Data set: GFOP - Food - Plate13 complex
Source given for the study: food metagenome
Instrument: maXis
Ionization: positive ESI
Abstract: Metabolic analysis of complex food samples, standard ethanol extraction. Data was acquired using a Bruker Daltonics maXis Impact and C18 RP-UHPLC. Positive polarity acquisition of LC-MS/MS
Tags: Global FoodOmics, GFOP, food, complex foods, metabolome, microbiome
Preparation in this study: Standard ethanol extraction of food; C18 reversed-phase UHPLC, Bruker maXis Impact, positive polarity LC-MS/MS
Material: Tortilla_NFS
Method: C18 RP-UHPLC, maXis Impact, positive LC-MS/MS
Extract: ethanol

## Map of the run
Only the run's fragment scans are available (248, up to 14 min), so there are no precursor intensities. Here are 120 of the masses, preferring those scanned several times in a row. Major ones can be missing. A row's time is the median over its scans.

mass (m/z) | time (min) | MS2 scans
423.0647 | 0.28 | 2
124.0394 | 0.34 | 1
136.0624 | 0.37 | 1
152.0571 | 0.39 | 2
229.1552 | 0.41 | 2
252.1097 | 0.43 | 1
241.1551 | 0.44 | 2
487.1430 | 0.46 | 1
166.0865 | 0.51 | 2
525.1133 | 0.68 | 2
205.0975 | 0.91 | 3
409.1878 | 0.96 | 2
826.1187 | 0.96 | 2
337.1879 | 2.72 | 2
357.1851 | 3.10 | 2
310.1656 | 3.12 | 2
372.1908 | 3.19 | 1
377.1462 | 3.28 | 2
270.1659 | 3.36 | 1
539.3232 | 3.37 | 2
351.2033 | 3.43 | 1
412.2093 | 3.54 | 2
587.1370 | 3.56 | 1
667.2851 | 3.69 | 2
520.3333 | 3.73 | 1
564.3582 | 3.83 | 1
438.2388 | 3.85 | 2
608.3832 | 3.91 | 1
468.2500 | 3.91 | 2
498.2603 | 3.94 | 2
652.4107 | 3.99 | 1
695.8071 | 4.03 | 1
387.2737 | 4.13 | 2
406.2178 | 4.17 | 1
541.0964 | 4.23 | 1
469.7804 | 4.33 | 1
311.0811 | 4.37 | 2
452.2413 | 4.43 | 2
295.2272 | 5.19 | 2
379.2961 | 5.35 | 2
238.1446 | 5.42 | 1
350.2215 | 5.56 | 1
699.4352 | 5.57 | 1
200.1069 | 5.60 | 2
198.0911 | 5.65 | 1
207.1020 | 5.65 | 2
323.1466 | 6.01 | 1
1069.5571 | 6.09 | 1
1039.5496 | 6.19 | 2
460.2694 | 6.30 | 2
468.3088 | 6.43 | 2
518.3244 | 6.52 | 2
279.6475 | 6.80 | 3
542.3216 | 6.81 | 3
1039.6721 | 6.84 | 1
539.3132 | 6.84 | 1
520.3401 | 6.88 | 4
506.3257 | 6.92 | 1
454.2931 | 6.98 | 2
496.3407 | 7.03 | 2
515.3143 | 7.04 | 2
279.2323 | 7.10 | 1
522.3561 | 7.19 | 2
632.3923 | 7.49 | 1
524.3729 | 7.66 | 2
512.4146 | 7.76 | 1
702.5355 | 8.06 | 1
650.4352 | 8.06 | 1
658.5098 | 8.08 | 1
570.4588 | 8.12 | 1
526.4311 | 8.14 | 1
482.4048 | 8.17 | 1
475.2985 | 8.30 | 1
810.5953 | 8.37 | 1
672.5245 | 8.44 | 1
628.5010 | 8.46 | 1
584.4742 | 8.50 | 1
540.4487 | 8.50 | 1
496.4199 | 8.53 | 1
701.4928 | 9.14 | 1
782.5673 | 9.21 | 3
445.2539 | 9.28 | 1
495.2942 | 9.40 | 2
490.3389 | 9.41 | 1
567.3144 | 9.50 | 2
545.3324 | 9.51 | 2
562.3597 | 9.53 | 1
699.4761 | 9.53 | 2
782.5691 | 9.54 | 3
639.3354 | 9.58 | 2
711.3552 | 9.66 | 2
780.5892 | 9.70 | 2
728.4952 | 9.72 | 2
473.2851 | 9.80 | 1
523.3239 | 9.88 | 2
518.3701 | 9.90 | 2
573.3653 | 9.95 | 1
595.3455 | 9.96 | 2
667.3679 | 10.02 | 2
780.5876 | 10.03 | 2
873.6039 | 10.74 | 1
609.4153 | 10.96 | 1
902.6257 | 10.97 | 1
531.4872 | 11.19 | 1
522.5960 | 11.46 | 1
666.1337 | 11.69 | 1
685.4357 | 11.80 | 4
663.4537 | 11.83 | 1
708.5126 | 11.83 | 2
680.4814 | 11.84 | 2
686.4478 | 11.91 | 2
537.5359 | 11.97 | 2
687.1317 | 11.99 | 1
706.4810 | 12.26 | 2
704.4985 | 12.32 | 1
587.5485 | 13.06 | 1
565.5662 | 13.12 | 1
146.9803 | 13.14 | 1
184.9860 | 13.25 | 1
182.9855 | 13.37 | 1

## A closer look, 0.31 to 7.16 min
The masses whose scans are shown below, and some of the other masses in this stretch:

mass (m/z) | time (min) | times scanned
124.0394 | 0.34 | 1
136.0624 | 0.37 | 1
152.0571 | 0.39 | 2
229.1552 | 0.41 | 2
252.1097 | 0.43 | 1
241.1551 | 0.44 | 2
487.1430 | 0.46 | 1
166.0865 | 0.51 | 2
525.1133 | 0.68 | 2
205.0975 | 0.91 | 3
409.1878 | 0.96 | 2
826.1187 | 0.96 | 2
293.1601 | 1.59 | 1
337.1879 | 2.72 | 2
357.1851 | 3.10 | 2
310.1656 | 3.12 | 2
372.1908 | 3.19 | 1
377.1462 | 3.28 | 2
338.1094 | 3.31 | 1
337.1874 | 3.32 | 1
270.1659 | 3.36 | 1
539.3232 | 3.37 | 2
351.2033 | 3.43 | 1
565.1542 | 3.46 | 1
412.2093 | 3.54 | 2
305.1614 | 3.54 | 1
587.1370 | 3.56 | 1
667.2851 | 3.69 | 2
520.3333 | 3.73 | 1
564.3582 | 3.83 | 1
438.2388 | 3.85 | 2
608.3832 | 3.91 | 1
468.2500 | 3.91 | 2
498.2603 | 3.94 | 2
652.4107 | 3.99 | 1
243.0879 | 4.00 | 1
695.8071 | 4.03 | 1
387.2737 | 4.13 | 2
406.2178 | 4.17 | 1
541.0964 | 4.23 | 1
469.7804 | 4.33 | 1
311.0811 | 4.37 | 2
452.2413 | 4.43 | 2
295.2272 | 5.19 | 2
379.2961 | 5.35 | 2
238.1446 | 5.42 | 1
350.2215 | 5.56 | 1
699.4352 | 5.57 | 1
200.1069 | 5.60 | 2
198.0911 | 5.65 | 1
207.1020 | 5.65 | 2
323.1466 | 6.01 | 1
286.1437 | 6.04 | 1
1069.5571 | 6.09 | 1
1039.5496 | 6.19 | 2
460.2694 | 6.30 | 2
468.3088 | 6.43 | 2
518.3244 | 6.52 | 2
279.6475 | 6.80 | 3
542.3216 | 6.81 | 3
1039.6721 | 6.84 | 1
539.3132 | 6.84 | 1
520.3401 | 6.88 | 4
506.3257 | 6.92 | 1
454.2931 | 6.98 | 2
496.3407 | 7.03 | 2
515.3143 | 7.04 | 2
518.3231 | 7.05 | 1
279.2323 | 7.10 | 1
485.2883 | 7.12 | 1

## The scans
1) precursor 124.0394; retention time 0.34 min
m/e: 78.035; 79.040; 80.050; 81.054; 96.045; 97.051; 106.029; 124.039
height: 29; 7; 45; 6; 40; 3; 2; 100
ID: Likely nicotinic acid, O=C(O)c1cccnc1 (C6H5NO2, [M+H]+).
Chance of each structure for C6H5NO2 [M+H]+: nicotinic acid, O=C(O)c1cccnc1 0.89 | none of these 0.11
Peak assignments: 124.039 C6H6NO2+ (precursor) | 106.029 C6H4NO+ loss of H2O | 96.045 C5H6NO+ loss of CO | 80.050 C5H6N+ loss of CO2 | 78.035 C5H4N+ loss of CH2O2

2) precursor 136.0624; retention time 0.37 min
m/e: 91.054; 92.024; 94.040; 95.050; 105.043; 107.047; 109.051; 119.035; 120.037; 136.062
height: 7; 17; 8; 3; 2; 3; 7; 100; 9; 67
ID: Composition C5H6N5+; not identified further.
Peak assignments: 136.062 C5H6N5+ (precursor) | 119.035 C5H3N4+ loss of NH3 | 109.051 C4H5N4+ loss of HCN | 94.040 C4H4N3+ loss of CH2N2 | 92.024 C4H2N3+ loss of CH4N2

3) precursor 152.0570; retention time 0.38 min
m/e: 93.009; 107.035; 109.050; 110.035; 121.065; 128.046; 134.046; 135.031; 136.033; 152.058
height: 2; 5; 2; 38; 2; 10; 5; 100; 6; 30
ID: guanine, C5H5N5O, [M+H]+, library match (level 2). SMILES Nc1nc(O)c2[nH]cnc2n1.
Peak assignments: 152.058 C5H6N5O+ (precursor) | 135.031 C5H3N4O+ loss of NH3 | 134.046 C5H4N5+ loss of H2O | 110.035 C4H4N3O+ loss of CH2N2

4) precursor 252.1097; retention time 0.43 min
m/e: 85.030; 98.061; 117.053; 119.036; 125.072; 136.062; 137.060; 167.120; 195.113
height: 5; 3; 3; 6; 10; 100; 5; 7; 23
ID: Tentatively Deoxyadenosine, Nc1ncnc2c1ncn2C1CC(O)C(CO)O1 or a related isomer (C10H13N5O3, [M+H]+).
Chance of each structure for C10H13N5O3 [M+H]+: Deoxyadenosine, Nc1ncnc2c1ncn2C1CC(O)C(CO)O1 0.41 | 5'-deoxyadenosine, CC1OC(n2cnc3c(N)ncnc32)C(O)C1O 0.06 | cordycepin, Nc1ncnc2c1ncn2C1OC(CO)CC1O 0.05 | none of these 0.48
Peak assignments: 136.062 C5H6N5+ | 125.072 C6H9N2O+

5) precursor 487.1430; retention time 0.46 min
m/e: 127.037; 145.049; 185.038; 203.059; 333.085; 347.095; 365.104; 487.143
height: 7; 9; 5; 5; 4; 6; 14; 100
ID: Ion formula probably C19H28NaO13+.
Peak assignments: 487.143 C19H28NaO13+ (precursor) | 347.095 C12H20NaO10+ | 145.049 C6H9O4+ | 127.037 C4H8NaO3+

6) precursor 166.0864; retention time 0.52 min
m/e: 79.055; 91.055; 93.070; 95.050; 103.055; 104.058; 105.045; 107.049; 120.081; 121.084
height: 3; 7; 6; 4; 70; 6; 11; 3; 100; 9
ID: [M+H]+ of Phenylalanine (C9H11NO2); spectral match. NC(Cc1ccccc1)C(=O)O.
Peak assignments: 120.081 C8H10N+ phenylalanine immonium | 103.055 C8H7+ loss of CH5NO2 | 95.050 C6H7O+ loss of C3H5NO | 93.070 C7H9+ (*Cc1ccccc1) | 91.055 C7H7+ benzyl/tropylium | 79.055 C6H7+ (*c1ccccc1)

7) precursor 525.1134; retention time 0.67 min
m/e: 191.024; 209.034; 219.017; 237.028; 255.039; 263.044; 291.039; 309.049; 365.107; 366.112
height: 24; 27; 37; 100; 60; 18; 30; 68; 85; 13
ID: Unknown.

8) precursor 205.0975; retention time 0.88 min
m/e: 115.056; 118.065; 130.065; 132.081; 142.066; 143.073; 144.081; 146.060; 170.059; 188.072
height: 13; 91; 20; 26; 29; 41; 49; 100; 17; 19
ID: Tryptophan, C11H12N2O2, [M+H]+, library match (level 2). SMILES NC(Cc1c[nH]c2ccccc12)C(=O)O.
Peak assignments: 188.072 C11H10NO2+ loss of NH3 | 170.059 C11H8NO+ loss of H2O + NH3 | 146.060 C9H8NO+ loss of C2H5NO | 144.081 C10H10N+ loss of CH3NO2 | 143.073 C10H9N+• | 142.066 C10H8N+ loss of CH5NO2 | 132.081 C9H10N+ (*Cc1c[nH]c2ccccc12) | 130.065 C9H8N+ indolylmethyl (quinolinium) | 118.065 C8H8N+ (*c1c[nH]c2ccccc12)

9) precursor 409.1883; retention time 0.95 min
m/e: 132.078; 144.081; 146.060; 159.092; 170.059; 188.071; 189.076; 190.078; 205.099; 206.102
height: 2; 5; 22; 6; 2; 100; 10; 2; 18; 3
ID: Elutes with scan 8, and the two masses fit one molecule, C11H12N2O2, as [M+H]+ there and [2M+H]+ here. So this ion is probably C22H25N4O4+.
Peak assignments: 188.071 C11H10NO2+ | 159.092 C10H11N2+ | 146.060 C9H8NO+ | 144.081 C10H10N+

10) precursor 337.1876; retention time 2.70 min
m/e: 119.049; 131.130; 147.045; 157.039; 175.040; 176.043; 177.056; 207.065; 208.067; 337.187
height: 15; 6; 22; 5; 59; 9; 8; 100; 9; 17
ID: [M+H]+ of C16H24N4O4: Sinapoylagmatine, COc1cc(C=CC(=O)NCCCCN=C(N)N)cc(OC)c1O, or an isomer much like it. Likely class: Cinnamic acids and derivatives.
Chance of each structure for C16H24N4O4 [M+H]+: Sinapoylagmatine, COc1cc(C=CC(=O)NCCCCN=C(N)N)cc(OC)c1O 0.33 | none of these 0.67
Peak assignments: 337.187 C16H25N4O4+ (precursor) | 207.065 C11H11O4+ | 177.056 C10H9O3+ | 175.040 C10H7O3+ | 147.045 C9H7O2+ | 131.130 C5H15N4+ | 119.049 C8H7O+

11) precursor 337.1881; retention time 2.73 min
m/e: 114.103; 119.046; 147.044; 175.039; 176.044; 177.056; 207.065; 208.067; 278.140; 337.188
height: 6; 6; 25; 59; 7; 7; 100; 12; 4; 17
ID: [M+H]+ of C16H24N4O4: Sinapoylagmatine, COc1cc(C=CC(=O)NCCCCN=C(N)N)cc(OC)c1O, or an isomer much like it.
Chance of each structure for C16H24N4O4 [M+H]+: Sinapoylagmatine, COc1cc(C=CC(=O)NCCCCN=C(N)N)cc(OC)c1O 0.33 | none of these 0.67
Peak assignments: 337.188 C16H25N4O4+ (precursor) | 278.140 C15H20NO4+ loss of CH5N3 | 207.065 C11H11O4+ | 175.039 C10H7O3+ | 147.044 C9H7O2+ | 119.046 C3H7N2O3+ | 114.103 C5H12N3+

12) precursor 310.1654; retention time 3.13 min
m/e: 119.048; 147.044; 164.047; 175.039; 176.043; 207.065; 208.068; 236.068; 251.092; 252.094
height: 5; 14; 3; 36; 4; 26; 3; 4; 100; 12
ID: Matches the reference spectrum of Sinapine. Formula C16H24NO5, ion [M]+, structure c1(C=CC(=O)OCC[N+](C)(C)C)cc(OC)c(O)c(OC)c1.
Peak assignments: 251.092 C13H15O5+ (*CCOC(=O)C=Cc1cc(OC)c(O)c(OC)c1) | 207.065 C11H11O4+ (*C(=O)C=Cc1cc(OC)c(O)c(OC)c1) | 147.044 C9H7O2+ coumaroyl acylium | 119.048 C8H7O+

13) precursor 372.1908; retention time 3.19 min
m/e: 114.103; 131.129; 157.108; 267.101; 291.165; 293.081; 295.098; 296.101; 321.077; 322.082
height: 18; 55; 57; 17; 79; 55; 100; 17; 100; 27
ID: By mass alone: 157.108 C6H13N4O+, 131.129 C5H15N4+, 114.103 C5H12N3+.

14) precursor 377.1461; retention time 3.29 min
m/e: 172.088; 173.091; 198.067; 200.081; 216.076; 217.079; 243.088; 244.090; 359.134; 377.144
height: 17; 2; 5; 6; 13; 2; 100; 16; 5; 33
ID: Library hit: Riboflavin; C17H20N4O6; [M+H]+; Cc1cc2nc3c(O)nc(=O)nc-3n(CC(O)C(O)C(O)CO)c2cc1C.
Peak assignments: 377.144 C17H21N4O6+ (precursor) | 216.076 C11H10N3O2+ | 198.067 C11H8N3O+ | 172.088 C10H10N3+

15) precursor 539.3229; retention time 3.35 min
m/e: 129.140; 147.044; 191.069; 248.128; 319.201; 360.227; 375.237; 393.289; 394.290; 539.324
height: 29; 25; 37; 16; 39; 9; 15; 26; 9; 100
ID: Likely formula C30H42N4O5 ([M+H]+, ion C30H43N4O5+).
Chance of each structure for C30H42N4O5 [M+H]+: COc1ccc(C=CC(=O)N2CCCCNCCCNC(c3ccc(O)cc3)CC(=O)NCCC2)cc1OC (in silico) 0.13 | none of these 0.87
Peak assignments: 539.324 C30H43N4O5+ (precursor) | 393.289 C23H39NO4+• | 191.069 C9H9N3O2+• | 147.044 C9H7O2+ | 129.140 C7H17N2+

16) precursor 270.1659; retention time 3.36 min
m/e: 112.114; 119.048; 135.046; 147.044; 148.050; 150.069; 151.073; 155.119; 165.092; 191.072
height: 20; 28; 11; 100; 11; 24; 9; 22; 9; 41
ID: Not annotated.

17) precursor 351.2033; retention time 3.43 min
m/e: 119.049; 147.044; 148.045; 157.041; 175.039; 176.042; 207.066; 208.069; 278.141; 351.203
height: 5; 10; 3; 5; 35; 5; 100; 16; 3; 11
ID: Likely formula C17H26N4O4 ([M+H]+, ion C17H27N4O4+). Likely class: Cinnamic acids and derivatives.
Chance of each structure for C17H26N4O4 [M+H]+: CNC(=N)NCCCCNC(=O)C=Cc1cc(OC)c(O)c(OC)c1 (in silico) 0.11 | none of these 0.89
Peak assignments: 351.203 C17H27N4O4+ (precursor) | 207.066 C11H11O4+ | 175.039 C10H7O3+ | 147.044 C9H7O2+ | 119.049 C8H7O+

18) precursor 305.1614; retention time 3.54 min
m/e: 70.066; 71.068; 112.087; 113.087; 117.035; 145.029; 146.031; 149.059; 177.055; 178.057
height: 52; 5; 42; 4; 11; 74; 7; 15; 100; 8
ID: Likely formula C15H20N4O3 ([M+H]+, ion C15H21N4O3+).
Chance of each structure for C15H20N4O3 [M+H]+: COc1cc(C=CC(=O)NC2CCCN2C(=N)N)ccc1O (in silico) 0.17 | COc1ccc(C=CC(=O)NC2CCCN2C(=N)N)cc1O 0.06 | none of these 0.77
Peak assignments: 177.055 C10H9O3+ | 149.059 C9H9O2+ | 145.029 C9H5O2+ | 117.035 C8H5O+ | 112.087 C5H10N3+

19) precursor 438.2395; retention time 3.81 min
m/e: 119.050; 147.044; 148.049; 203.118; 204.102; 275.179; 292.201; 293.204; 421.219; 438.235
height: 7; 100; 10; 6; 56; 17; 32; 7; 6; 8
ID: C25H31N3O4, [M+H]+: Dicoumaroyl Spermidine or an isomer (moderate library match). O=C(C=Cc1ccc(O)cc1)NCCCCNCCCNC(=O)C=Cc1ccc(O)cc1.
Peak assignments: 438.235 C25H32N3O4+ (precursor) | 292.201 C16H26N3O2+ | 275.179 C21H23+ | 204.102 C12H14NO2+ | 203.118 C12H15N2O+ | 147.044 C9H7O2+ | 119.050 C8H7O+

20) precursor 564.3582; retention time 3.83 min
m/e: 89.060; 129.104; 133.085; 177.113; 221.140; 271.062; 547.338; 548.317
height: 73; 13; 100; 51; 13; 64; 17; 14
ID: Composition C24H54NO13+; not identified further.

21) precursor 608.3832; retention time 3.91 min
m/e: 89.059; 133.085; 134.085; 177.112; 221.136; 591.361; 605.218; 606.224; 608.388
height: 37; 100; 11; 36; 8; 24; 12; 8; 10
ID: Composition C26H58NO14+; not identified further. This scan alone may not settle the call.

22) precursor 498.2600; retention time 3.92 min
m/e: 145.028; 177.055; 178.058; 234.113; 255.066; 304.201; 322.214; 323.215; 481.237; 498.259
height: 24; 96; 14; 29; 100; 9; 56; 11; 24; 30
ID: Composition C27H36N3O6+; not identified further.
Peak assignments: 498.259 C27H36N3O6+ (precursor) | 322.214 C17H28N3O3+ | 255.066 C15H11O4+ | 234.113 C13H16NO3+ | 177.055 C10H9O3+ | 145.028 C9H5O2+

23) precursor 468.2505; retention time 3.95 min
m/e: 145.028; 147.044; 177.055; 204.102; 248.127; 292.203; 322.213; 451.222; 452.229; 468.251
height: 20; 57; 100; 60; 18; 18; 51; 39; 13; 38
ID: Composition C26H34N3O5+; not identified further.
Peak assignments: 468.251 C26H34N3O5+ (precursor) | 451.222 C26H31N2O5+ loss of NH3 | 322.213 C17H28N3O3+ | 292.203 C16H26N3O2+ | 204.102 C12H14NO2+ | 177.055 C10H9O3+ | 147.044 C9H7O2+ | 145.028 C9H5O2+

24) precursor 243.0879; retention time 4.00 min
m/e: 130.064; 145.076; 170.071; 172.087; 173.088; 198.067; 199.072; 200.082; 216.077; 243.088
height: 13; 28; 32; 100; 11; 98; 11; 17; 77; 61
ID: lumichrome, C12H10N4O2, [M+H]+, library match (level 2). SMILES Cc1cc2nc3[nH]c(=O)[nH]c(=O)c3nc2cc1C.
Peak assignments: 243.088 C12H11N4O2+ (precursor) | 216.077 C11H10N3O2+ loss of HCN | 200.082 C11H10N3O+ loss of HNCO | 198.067 C11H8N3O+ loss of CH3NO | 172.087 C10H10N3+ loss of C2HNO2 | 170.071 C10H8N3+ loss of C2H3NO2 | 145.076 C9H9N2+ loss of C3H2N2O2

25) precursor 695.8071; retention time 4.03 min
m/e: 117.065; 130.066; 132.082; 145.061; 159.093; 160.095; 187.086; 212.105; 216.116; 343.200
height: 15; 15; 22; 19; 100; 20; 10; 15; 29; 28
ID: By mass alone: 145.061 C5H9N2O3+, 130.066 C9H8N+.

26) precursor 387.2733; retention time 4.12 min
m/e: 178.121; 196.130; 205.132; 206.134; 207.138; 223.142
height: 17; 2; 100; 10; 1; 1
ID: Composition C20H36N4NaO2+; not identified further.
Peak assignments: 205.132 C10H18N2NaO+ | 178.121 C9H17NNaO+

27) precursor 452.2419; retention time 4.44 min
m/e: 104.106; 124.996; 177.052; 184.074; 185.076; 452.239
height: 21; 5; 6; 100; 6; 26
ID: A weak lead: LPC 12:2;O, C20H38NO8P, [M+H]+.
Peak assignments: 452.239 C20H39NO8P+ (precursor) | 184.074 C5H15NO4P+ | 104.106 C5H14NO+

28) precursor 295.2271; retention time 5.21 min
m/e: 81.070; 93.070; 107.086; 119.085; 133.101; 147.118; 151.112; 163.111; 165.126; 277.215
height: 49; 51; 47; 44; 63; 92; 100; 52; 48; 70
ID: A weak lead: FA 18:3;O, C18H30O3, [M+H]+. This scan alone may not settle the call.
Peak assignments: 151.112 C10H15O+ | 147.118 C11H15+ | 133.101 C10H13+ | 119.085 C9H11+ | 107.086 C8H11+ | 93.070 C7H9+ | 81.070 C6H9+

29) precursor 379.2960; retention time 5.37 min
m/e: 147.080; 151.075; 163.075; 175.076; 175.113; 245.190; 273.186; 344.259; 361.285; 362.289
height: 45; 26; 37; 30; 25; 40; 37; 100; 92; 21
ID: Ion formula probably C22H39N2O3+.
Peak assignments: 361.285 C22H37N2O2+ loss of H2O | 344.259 C22H34NO2+ loss of H2O + NH3 | 245.190 C17H25O+ | 175.113 C12H15O+ | 175.076 C11H11O2+ | 163.075 C10H11O2+ | 151.075 C9H11O2+ | 147.080 C10H11O+

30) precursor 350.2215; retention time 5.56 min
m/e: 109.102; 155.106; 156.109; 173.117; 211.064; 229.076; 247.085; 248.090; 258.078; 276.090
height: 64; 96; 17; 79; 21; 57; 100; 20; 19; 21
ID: By mass alone: 173.117 C9H17O3+, 109.102 C8H13+.

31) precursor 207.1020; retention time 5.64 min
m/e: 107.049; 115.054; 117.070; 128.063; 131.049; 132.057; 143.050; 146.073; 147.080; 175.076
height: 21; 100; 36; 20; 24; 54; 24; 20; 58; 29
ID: Composition C12H15O3+; not identified further.
Chance of each structure for C12H14O3 [M+H]+: 1,3-dimethoxy-5,6-dihydronaphthalen-2-ol, COc1cc2c(c(OC)c1O)C=CCC2 0.07 | 4-[(1E)-buta-1,3-dienyl]-2,6-dimethoxyphenol, C=CC=Cc1cc(OC)c(O)c(OC)c1 0.05 | none of these 0.88
Peak assignments: 175.076 C11H11O2+ loss of CH4O | 147.080 C10H11O+ loss of C2H4O2 | 146.073 C10H10O+• | 143.050 C10H7O+ | 132.057 C9H8O+• | 131.049 C9H7O+ loss of C3H8O2 | 128.063 C10H8+• | 117.070 C9H9+ loss of C3H6O3 | 115.054 C9H7+ loss of C3H8O3 | 107.049 C7H7O+

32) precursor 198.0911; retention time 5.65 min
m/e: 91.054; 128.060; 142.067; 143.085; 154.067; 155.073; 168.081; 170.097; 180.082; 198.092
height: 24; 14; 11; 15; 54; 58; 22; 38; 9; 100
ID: Composition C13H12NO+; not identified further.
Peak assignments: 198.092 C13H12NO+ (precursor) | 180.082 C13H10N+ loss of H2O | 170.097 C12H12N+ loss of CO | 168.081 C12H10N+ loss of CH2O | 155.073 C11H9N+• | 143.085 C11H11+ loss of C2HNO | 91.054 C7H7+

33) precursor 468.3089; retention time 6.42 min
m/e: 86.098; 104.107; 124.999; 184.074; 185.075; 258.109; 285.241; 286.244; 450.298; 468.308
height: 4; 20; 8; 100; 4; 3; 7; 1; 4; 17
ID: Level 3: LPC 14:0 | C22H46NO7P | [M+H]+. Branching and the place of the chain on the backbone are not determined.
Peak assignments: 468.308 C22H47NO7P+ (precursor) | 184.074 C5H15NO4P+ | 104.107 C5H14NO+

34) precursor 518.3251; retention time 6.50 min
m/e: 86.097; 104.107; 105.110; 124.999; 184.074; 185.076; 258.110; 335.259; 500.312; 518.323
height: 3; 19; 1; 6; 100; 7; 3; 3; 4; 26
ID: Level 3: LPC 18:3 | C26H48NO7P | [M+H]+. The chain is known only by its carbons and double bonds.
Peak assignments: 518.323 C26H49NO7P+ (precursor) | 184.074 C5H15NO4P+ | 124.999 C2H6O4P+ | 104.107 C5H14NO+

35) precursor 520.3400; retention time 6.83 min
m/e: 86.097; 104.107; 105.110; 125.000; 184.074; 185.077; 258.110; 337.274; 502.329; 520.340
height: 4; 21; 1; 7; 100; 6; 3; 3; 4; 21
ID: LPC 18:2, C26H50NO7P, [M+H]+; lysophosphatidylcholine by its class-specific fragments.
Peak assignments: 520.340 C26H51NO7P+ (precursor) | 502.329 C26H49NO6P+ loss of H2O | 184.074 C5H15NO4P+ | 125.000 C2H6O4P+ | 104.107 C5H14NO+

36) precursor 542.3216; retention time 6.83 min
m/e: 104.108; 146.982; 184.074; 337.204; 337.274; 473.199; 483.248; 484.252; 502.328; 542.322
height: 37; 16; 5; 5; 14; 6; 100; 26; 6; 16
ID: Comes out with scan 35, and together they fit one molecule, C26H50NO7P, as [M+H]+ there and [M+Na]+ here. So this ion is probably C26H50NNaO7P+.
Peak assignments: 483.248 C23H41NaO7P+ loss of C3H9N | 337.274 C21H37O3+ | 146.982 C2H5NaO4P+ | 104.108 C5H14NO+

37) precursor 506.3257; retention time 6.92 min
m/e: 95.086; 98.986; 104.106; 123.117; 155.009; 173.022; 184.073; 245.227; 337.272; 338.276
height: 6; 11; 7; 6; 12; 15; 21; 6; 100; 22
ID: By mass alone: 123.117 C9H15+, 95.086 C7H11+.

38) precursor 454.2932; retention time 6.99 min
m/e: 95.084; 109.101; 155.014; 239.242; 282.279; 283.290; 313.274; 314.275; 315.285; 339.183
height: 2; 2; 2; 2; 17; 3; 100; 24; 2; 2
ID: [M+H]+ of LPE 16:0, C21H44NO7P (rule-based lipid annotation).
Peak assignments: 313.274 C19H37O3+ | 282.279 C18H36NO+

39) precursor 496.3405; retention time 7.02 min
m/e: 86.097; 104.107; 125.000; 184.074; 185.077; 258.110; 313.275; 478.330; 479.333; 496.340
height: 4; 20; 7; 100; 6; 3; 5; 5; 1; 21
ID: Lipid: LPC 16:0 (C24H50NO7P, [M+H]+).
Peak assignments: 496.340 C24H51NO7P+ (precursor) | 478.330 C24H49NO6P+ loss of H2O | 313.275 C19H37O3+ | 184.074 C5H15NO4P+ | 125.000 C2H6O4P+ | 104.107 C5H14NO+

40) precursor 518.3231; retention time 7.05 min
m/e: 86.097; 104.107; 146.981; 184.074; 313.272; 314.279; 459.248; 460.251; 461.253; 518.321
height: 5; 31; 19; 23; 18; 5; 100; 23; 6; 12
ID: Elutes with scan 39, and together they fit one molecule, C24H50NO7P, as [M+H]+ there and [M+Na]+ here. Level 3: C24H50NO7P | [M+Na]+ | LPC 16:0 or isomer. Branching and the place of the chain on the backbone are not determined.
Peak assignments: 518.321 C24H50NNaO7P+ (precursor) | 459.248 C21H41NaO7P+ loss of C3H9N | 146.981 C2H5NaO4P+ | 104.107 C5H14NO+ | 86.097 C5H12N+

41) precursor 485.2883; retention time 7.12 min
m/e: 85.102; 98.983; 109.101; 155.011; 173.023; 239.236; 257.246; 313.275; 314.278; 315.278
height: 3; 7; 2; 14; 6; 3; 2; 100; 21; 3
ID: LPG 16:0, C22H45O9P, [M+H]+ (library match). Branching and the place of the chain on the backbone are not determined.
Peak assignments: 313.275 C19H37O3+ | 155.011 C3H8O5P+ | 109.101 C8H13+

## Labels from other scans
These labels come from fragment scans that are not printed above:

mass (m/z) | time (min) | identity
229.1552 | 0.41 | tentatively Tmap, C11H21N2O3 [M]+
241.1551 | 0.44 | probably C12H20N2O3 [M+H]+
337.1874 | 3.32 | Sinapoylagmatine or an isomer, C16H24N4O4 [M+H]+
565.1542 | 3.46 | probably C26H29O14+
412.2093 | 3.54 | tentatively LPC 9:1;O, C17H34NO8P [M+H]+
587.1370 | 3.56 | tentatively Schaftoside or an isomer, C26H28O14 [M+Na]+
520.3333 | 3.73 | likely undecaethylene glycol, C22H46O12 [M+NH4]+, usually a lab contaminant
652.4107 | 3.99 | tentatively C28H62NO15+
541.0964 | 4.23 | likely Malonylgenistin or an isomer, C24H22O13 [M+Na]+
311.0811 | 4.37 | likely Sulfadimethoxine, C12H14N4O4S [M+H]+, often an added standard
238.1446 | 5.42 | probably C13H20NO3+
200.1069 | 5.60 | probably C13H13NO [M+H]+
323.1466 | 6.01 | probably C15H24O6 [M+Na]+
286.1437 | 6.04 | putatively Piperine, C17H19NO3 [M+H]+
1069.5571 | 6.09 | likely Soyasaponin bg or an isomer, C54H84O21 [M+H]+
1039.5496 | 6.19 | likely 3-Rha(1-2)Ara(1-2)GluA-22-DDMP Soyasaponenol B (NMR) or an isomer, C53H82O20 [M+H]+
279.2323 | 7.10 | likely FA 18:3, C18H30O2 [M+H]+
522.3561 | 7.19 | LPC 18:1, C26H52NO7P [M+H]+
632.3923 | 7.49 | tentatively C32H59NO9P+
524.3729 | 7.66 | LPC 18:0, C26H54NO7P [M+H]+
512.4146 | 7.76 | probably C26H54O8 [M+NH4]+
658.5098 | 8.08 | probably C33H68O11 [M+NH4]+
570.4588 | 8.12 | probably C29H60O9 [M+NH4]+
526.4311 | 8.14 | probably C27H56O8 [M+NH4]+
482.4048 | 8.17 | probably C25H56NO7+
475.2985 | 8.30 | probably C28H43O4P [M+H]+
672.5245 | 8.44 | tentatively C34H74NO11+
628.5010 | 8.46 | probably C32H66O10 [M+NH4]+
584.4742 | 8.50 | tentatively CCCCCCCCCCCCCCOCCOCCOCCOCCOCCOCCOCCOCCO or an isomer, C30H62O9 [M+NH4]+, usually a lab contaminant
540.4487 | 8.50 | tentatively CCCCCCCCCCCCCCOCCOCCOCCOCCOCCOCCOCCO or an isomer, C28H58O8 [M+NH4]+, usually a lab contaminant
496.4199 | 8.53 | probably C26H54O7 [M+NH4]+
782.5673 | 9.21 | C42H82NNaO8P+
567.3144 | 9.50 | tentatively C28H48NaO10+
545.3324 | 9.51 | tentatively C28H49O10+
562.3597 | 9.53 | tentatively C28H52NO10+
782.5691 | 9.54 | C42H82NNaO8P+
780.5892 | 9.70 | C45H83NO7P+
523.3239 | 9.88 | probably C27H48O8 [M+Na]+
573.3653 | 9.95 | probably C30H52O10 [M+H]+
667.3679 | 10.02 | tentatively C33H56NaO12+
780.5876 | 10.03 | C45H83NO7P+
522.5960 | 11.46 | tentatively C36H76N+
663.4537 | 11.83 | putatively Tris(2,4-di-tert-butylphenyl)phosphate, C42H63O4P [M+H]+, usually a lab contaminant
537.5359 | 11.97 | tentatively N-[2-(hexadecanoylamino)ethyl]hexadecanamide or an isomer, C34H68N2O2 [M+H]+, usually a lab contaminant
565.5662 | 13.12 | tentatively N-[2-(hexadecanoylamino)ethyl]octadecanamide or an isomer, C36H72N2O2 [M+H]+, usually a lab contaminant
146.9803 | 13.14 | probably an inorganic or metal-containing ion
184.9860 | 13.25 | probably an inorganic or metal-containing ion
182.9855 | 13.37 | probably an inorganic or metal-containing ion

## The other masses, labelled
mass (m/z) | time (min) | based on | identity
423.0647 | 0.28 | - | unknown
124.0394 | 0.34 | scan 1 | likely nicotinic acid, C6H5NO2 [M+H]+
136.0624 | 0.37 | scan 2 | C5H6N5+
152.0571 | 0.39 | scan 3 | putatively guanine, C5H5N5O [M+H]+
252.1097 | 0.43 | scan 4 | tentatively Deoxyadenosine or an isomer, C10H13N5O3 [M+H]+
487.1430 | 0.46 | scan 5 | tentatively C19H28NaO13+
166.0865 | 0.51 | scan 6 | putatively Phenylalanine, C9H11NO2 [M+H]+
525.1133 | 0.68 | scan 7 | unknown
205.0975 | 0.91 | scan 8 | putatively Tryptophan, C11H12N2O2 [M+H]+
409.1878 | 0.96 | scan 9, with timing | probably [2M+H]+ of the molecule that gives 205.0975 (putatively Tryptophan)
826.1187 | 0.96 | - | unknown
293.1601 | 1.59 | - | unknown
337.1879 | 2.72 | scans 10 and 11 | Sinapoylagmatine or an isomer, C16H24N4O4 [M+H]+
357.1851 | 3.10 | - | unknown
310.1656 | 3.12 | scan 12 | putatively Sinapine, C16H24NO5 [M]+
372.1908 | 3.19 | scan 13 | unknown
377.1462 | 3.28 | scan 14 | putatively Riboflavin, C17H20N4O6 [M+H]+
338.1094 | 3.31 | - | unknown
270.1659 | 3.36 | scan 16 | unknown
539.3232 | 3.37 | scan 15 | probably C30H42N4O5 [M+H]+
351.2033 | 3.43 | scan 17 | probably C17H26N4O4 [M+H]+
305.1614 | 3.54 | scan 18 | probably C15H20N4O3 [M+H]+
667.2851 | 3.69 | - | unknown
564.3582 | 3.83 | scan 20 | probably C24H54NO13+
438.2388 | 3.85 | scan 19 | tentatively Dicoumaroyl Spermidine or an isomer, C25H31N3O4 [M+H]+
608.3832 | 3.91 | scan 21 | probably C26H58NO14+
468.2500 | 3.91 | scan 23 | C26H34N3O5+
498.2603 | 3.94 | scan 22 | C27H36N3O6+
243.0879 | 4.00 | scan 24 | putatively lumichrome, C12H10N4O2 [M+H]+
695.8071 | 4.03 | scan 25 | unknown
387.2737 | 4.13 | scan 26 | C20H36N4NaO2+
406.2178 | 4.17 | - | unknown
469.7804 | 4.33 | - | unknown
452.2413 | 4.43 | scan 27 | tentatively LPC 12:2;O, C20H38NO8P [M+H]+
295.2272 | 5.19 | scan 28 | tentatively FA 18:3;O, C18H30O3 [M+H]+
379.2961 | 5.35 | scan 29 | tentatively C22H39N2O3+
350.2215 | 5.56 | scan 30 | unknown
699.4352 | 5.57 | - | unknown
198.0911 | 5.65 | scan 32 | C13H12NO+
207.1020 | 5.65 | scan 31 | C12H15O3+
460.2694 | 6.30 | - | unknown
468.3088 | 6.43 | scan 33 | LPC 14:0, C22H46NO7P [M+H]+
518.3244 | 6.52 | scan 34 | LPC 18:3, C26H48NO7P [M+H]+
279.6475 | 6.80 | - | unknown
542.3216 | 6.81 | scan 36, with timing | probably [M+Na]+ of the molecule that gives 520.3401 (LPC 18:2)
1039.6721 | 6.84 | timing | probably [2M+H]+ of the molecule that gives 520.3401 (LPC 18:2)
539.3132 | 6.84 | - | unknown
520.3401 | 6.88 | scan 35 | LPC 18:2, C26H50NO7P [M+H]+
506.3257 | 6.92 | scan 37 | unknown
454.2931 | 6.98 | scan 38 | LPE 16:0, C21H44NO7P [M+H]+
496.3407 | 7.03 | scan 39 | LPC 16:0, C24H50NO7P [M+H]+
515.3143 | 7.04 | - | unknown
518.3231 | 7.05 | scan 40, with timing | probably [M+Na]+ of the molecule that gives 496.3407 (LPC 16:0)
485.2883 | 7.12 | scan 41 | putatively LPG 16:0, C22H45O9P [M+H]+
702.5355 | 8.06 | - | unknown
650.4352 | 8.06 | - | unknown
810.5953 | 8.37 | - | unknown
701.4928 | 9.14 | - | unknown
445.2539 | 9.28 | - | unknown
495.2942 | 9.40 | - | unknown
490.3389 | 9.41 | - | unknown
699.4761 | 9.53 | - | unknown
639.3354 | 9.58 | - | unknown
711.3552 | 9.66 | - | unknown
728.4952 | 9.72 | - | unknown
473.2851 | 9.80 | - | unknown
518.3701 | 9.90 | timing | probably [M+NH4]+ of the molecule that gives 523.3239 (C27H48O8)
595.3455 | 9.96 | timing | probably [M+Na]+ of the molecule that gives 573.3653 (C30H52O10)
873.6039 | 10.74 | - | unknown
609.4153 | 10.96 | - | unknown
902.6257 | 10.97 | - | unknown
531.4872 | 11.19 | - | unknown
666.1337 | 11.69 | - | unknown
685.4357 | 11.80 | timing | probably [M+Na]+ of the molecule that gives 663.4537 (putatively Tris(2,4-di-tert-butylphenyl)phosphate), usually a lab contaminant
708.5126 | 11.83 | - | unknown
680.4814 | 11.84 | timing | probably [M+NH4]+ of the molecule that gives 663.4537 (putatively Tris(2,4-di-tert-butylphenyl)phosphate), usually a lab contaminant
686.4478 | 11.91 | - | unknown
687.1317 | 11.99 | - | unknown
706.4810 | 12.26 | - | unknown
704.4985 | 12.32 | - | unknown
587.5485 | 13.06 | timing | probably [M+Na]+ of the molecule that gives 565.5662 (tentatively N-[2-(hexadecanoylamino)ethyl]octadecanamide or an isomer), usually a lab contaminant

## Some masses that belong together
- At 0.91 min, 2 masses probably come from one molecule, putatively Tryptophan (C11H12N2O2): 205.0975 [M+H]+ and 409.1878 [2M+H]+.
- At 6.88 min, 3 masses probably come from one molecule, LPC 18:2 (C26H50NO7P): 520.3401 [M+H]+, 542.3216 [M+Na]+ and 1039.6721 [2M+H]+.
- At 7.03 min, 2 masses probably come from one molecule, LPC 16:0 (C24H50NO7P): 496.3407 [M+H]+ and 518.3231 [M+Na]+.
- At 9.88 min, 2 masses probably come from one molecule, C27H48O8: 523.3239 [M+Na]+ and 518.3701 [M+NH4]+.
- At 9.95 min, 2 masses probably come from one molecule, C30H52O10: 573.3653 [M+H]+ and 595.3455 [M+Na]+.
- At 11.83 min, 3 masses probably come from one molecule, putatively Tris(2,4-di-tert-butylphenyl)phosphate (C42H63O4P), usually a lab contaminant: 663.4537 [M+H]+, 685.4357 [M+Na]+ and 680.4814 [M+NH4]+.
- At 13.12 min, 2 masses probably come from one molecule, tentatively N-[2-(hexadecanoylamino)ethyl]octadecanamide or an isomer (C36H72N2O2), usually a lab contaminant: 565.5662 [M+H]+ and 587.5485 [M+Na]+.